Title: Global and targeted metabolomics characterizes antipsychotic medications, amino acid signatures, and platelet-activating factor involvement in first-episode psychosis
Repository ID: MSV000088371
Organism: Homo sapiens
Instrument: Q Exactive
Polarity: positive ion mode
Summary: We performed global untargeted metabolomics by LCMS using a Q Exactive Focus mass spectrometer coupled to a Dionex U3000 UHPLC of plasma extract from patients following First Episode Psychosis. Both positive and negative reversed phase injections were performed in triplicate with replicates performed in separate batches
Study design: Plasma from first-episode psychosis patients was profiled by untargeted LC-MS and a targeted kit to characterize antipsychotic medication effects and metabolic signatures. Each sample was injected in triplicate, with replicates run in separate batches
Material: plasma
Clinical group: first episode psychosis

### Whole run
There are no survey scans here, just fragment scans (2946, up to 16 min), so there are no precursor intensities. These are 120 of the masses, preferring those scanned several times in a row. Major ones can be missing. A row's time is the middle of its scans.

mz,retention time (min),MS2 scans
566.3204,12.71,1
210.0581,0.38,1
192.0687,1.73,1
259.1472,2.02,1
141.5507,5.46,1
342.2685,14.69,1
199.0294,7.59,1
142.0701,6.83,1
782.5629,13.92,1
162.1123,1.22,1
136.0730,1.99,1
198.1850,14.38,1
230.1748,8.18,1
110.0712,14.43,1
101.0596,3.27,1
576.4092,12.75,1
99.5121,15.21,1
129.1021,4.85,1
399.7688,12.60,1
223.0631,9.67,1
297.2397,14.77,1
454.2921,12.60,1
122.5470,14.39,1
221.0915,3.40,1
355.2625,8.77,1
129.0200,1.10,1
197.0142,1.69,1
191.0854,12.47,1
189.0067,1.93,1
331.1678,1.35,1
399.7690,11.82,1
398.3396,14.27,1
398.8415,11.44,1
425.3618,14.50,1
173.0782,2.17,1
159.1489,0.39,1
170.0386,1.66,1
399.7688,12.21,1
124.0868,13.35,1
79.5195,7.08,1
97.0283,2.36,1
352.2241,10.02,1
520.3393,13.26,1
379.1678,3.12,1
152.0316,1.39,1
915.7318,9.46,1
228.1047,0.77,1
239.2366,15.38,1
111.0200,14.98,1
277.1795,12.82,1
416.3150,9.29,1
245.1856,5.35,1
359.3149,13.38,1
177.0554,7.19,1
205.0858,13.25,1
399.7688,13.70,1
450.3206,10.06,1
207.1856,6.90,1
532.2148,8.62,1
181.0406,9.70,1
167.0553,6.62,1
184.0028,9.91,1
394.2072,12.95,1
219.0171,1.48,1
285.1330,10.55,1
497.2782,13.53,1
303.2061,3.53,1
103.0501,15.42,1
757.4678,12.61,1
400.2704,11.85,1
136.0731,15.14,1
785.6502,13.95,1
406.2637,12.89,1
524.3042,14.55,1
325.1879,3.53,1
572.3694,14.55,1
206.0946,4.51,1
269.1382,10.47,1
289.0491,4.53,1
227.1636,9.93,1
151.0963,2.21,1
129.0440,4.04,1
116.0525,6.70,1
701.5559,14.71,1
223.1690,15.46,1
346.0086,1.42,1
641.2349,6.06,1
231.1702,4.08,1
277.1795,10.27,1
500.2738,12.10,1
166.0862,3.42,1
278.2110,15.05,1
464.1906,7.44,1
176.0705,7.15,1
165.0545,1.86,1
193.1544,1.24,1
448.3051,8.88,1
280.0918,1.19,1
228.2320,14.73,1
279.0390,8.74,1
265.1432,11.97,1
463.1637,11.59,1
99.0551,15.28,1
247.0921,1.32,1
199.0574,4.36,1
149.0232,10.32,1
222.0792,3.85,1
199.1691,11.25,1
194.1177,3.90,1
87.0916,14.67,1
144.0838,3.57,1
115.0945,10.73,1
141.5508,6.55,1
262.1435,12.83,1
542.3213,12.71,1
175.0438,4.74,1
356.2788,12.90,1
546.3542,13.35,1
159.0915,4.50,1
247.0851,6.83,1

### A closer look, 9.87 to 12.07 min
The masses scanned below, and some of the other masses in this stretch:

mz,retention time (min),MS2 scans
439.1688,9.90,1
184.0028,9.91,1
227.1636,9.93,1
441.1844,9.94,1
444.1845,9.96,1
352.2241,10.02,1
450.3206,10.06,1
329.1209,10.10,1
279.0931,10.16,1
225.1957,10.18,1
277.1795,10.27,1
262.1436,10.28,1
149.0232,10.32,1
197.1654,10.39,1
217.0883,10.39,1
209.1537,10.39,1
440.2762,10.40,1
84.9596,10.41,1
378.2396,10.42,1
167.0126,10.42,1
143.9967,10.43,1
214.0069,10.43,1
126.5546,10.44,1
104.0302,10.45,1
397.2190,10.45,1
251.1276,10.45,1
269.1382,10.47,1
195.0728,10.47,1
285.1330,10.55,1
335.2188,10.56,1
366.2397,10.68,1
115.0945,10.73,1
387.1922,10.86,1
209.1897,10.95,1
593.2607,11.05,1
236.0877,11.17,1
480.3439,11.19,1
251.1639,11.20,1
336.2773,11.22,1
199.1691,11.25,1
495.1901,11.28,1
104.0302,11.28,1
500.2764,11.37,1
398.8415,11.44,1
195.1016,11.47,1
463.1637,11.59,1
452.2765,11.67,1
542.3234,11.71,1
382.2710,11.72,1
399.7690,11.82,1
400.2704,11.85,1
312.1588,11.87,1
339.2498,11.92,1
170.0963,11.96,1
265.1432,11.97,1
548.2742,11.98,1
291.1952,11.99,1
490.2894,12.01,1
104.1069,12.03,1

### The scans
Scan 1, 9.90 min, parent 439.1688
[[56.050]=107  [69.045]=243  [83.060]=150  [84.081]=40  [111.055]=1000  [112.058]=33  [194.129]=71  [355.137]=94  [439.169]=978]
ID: [M+H]+ of C24H24ClFN4O, probably O=c1[nH]ccn1CCN1CCC(c2cn(-c3ccc(F)cc3)c3ccc(Cl)cc23)CC1. Confidence 0.79. Class: Pyrroles.
Possible structures for C24H24ClFN4O [M+H]+ (probability): O=c1[nH]ccn1CCN1CCC(c2cn(-c3ccc(F)cc3)c3ccc(Cl)cc23)CC1 0.79; other 0.21

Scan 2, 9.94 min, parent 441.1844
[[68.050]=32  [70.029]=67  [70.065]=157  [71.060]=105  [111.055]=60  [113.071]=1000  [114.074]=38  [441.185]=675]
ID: [M+H]+ of Sertindole (C24H26ClFN4O); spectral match. c1(Cl)ccc2c(c1)c(C1CCN(CCN3CCNC3=O)CC1)cn2-c1ccc(F)cc1. Class: Pyrroles.

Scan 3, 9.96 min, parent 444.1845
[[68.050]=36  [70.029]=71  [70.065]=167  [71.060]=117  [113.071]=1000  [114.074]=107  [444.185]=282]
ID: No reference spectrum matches. No confident formula. Low-mass fragments fit 113.071 C5H9N2O+, 71.060 C3H7N2+, 70.065 C4H8N+, 70.029 C3H4NO+. Often a marker: 70.065 (proline immonium); isomers are possible.

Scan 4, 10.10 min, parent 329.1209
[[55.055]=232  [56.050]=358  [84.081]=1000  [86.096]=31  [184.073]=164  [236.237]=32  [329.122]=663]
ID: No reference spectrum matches. Ranked ion formulas (unconfirmed): C9H22N4O7P+, score 0.11. Low-mass fragments fit 84.081 C5H10N+, 56.050 C3H6N+, 55.055 C4H7+. Often a marker: 84.081 (lysine or pipecolate immonium); isomers are possible.

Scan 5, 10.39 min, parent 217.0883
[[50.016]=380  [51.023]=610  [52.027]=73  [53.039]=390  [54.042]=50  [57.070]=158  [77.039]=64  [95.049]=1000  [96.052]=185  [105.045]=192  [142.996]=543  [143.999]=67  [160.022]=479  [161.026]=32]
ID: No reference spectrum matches. No confident formula. Low-mass fragments fit 95.049 C6H7O+, 57.070 C4H9+, 53.039 C4H5+, 51.023 C4H3+.

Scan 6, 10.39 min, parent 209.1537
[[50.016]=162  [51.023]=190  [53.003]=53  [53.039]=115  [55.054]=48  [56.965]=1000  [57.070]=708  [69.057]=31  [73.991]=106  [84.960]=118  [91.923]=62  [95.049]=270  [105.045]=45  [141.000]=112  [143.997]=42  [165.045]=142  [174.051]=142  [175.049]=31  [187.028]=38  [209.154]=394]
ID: Ion formula probably C13H21O2+. This spectrum alone may not be enough to confirm it.

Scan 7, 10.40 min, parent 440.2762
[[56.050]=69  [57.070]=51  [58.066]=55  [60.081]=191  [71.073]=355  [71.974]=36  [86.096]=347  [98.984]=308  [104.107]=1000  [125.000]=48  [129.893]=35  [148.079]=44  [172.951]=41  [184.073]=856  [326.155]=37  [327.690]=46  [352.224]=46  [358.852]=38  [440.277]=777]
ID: [M+H]+ of LPC 12:0, C20H42NO7P (rule-based lipid annotation). The spectrum gives chain length, not branching or attachment site.

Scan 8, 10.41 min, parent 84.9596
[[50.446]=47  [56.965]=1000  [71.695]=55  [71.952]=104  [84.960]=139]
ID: Likely inorganic or metal-containing ion. This scan alone may not settle the call. Confidence 0.78.

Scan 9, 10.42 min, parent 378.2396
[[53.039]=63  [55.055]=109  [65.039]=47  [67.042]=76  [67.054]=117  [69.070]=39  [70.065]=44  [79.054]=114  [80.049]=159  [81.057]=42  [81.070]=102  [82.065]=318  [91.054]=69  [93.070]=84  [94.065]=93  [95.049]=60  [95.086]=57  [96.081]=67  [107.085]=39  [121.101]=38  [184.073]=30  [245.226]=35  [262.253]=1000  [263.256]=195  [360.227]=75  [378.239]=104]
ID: Composition C18H37NO5P+; not identified further.

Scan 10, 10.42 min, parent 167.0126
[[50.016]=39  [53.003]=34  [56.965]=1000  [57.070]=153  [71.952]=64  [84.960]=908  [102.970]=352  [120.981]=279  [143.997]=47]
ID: Likely inorganic or metal-containing ion. Confidence 0.80.

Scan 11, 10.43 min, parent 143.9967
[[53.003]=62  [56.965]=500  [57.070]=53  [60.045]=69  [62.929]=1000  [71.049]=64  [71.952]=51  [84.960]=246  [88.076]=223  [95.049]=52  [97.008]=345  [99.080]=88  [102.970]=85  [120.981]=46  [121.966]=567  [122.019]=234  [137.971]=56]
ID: Likely inorganic or metal-containing ion. Confidence 0.80.

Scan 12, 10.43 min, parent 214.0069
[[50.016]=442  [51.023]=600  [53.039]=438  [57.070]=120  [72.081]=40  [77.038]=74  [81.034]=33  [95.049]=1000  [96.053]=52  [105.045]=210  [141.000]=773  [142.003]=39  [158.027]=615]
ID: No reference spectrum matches. No confident formula.

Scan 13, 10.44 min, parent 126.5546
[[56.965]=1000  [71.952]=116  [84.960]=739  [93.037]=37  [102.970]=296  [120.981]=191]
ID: Likely inorganic or metal-containing ion. Confidence 0.80.

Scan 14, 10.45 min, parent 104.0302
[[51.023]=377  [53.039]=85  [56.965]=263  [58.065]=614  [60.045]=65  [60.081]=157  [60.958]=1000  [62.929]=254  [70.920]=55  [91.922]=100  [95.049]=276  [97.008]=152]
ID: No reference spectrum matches. No confident formula.

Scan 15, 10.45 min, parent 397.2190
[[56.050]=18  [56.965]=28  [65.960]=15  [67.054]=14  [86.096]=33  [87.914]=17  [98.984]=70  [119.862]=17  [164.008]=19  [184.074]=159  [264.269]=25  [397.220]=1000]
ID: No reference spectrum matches. No confident formula. Low-mass fragments fit 86.096 C5H12N+, 67.054 C5H7+, 56.050 C3H6N+.

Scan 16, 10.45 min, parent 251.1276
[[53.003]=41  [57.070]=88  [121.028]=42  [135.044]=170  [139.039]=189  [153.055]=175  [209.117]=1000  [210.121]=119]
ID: Likely formula C14H18O4 ([M+H]+, ion C14H19O4+). Confidence 0.79.

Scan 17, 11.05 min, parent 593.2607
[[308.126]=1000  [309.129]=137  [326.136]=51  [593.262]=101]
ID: Composition C34H38N2NaO6+; not identified further. Confidence 0.96.

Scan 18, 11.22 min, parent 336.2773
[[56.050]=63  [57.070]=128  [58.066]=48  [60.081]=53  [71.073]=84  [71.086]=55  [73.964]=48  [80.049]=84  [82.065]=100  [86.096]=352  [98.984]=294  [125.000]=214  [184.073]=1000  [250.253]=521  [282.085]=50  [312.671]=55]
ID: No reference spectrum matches. No confident formula. Low-mass fragments fit 86.096 C5H12N+, 82.065 C5H8N+, 80.049 C5H6N+, 57.070 C4H9+, 56.050 C3H6N+.

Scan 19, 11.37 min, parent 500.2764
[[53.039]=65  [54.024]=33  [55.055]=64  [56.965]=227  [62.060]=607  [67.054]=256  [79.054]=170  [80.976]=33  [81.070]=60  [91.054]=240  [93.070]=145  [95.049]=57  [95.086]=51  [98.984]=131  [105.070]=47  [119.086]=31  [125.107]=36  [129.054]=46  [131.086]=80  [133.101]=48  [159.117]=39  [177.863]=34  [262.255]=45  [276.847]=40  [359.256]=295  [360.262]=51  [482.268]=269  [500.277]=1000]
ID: lysophosphatidylethanolamine; LPE 20:5; C25H42NO7P; [M+H]+.

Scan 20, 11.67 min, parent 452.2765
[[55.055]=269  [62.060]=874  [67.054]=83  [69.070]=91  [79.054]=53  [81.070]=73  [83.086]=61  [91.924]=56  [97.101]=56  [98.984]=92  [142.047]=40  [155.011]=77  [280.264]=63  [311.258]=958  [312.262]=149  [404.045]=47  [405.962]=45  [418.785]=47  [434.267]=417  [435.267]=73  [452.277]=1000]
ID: LPE 16:1, C21H42NO7P, [M+H]+; lysophosphatidylethanolamine by its class-specific fragments.

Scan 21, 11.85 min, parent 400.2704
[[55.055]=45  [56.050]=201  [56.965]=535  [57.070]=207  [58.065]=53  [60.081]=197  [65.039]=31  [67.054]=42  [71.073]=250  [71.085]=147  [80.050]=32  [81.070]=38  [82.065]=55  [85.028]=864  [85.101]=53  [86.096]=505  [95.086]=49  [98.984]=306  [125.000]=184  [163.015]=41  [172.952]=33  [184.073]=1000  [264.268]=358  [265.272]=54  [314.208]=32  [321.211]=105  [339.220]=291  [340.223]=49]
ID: Lipid: CAR 14:2;O2 (C21H37NO6, [M+H]+).

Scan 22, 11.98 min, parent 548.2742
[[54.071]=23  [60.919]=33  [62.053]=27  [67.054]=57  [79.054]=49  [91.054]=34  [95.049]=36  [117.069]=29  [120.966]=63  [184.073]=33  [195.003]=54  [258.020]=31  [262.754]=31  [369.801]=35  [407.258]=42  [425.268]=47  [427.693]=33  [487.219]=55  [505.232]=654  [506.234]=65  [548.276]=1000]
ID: Composition C27H44NNaO7P+; not identified further. Confidence 0.94. Class: Glycerophospholipids.

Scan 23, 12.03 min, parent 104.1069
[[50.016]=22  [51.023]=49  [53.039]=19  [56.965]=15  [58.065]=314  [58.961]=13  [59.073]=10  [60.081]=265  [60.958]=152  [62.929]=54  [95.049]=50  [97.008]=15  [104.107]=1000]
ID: Likely Choline, C[N+](C)(C)CCO or a close isomer (C5H14NO, [M]+). Confidence 0.80. Class: Organonitrogen compounds.
Possible structures for C5H14NO [M]+ (probability): Choline, C[N+](C)(C)CCO 0.48; other 0.52

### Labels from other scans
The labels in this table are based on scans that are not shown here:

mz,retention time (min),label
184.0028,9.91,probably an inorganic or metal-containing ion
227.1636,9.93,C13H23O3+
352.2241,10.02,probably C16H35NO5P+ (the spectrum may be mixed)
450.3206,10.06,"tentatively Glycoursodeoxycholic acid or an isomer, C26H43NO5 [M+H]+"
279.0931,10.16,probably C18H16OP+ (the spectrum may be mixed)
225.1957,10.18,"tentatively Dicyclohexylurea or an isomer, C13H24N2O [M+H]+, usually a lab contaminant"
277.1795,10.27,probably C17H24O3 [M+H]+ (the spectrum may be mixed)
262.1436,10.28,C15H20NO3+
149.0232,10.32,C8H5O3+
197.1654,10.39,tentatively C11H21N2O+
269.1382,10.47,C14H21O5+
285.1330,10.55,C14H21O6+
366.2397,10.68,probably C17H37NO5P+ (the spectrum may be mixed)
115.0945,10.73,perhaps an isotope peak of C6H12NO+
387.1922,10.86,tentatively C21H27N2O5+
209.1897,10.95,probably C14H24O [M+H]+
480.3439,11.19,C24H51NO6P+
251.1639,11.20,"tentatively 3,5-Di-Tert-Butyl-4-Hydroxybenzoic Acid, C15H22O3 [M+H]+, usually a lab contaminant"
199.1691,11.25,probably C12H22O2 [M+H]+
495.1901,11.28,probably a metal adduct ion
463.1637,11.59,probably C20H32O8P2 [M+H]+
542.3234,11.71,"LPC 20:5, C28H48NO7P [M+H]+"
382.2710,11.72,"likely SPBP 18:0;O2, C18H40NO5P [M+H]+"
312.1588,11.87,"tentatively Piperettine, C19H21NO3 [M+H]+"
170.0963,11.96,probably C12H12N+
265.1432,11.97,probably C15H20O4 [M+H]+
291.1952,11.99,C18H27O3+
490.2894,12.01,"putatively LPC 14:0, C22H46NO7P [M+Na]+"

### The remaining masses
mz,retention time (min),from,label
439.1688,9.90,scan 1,"likely O=c1[nH]ccn1CCN1CCC(c2cn(-c3ccc(F)cc3)c3ccc(Cl)cc23)CC1, C24H24ClFN4O [M+H]+"
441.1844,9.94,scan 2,"putatively Sertindole, C24H26ClFN4O [M+H]+"
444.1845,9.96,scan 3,not assigned
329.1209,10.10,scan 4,not assigned
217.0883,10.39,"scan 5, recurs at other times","not assigned (perhaps background, or a peak's tail)"
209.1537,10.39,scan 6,tentatively C13H21O2+
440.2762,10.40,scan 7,"LPC 12:0, C20H42NO7P [M+H]+"
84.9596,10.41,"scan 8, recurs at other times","probably an inorganic or metal-containing ion (perhaps background, or a peak's tail)"
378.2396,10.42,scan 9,probably C18H37NO5P+
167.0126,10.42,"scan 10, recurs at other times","probably an inorganic or metal-containing ion (perhaps background, or a peak's tail)"
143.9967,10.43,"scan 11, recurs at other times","probably an inorganic or metal-containing ion (perhaps background, or a peak's tail)"
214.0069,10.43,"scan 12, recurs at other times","not assigned (perhaps background, or a peak's tail)"
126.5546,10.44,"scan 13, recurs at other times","probably an inorganic or metal-containing ion (perhaps background, or a peak's tail)"
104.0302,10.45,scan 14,not assigned
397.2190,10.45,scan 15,not assigned
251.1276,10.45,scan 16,probably C14H18O4 [M+H]+
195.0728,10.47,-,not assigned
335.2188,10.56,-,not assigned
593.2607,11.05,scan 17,C34H38N2NaO6+
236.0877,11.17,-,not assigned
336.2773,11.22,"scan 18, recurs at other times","not assigned (perhaps background, or a peak's tail)"
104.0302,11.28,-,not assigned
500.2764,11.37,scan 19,"LPE 20:5, C25H42NO7P [M+H]+"
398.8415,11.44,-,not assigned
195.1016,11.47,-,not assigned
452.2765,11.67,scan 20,"LPE 16:1, C21H42NO7P [M+H]+"
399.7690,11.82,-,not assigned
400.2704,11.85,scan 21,"CAR 14:2;O2, C21H37NO6 [M+H]+"
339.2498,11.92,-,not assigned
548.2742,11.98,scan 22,C27H44NNaO7P+
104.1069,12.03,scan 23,"likely Choline or an isomer, C5H14NO [M]+"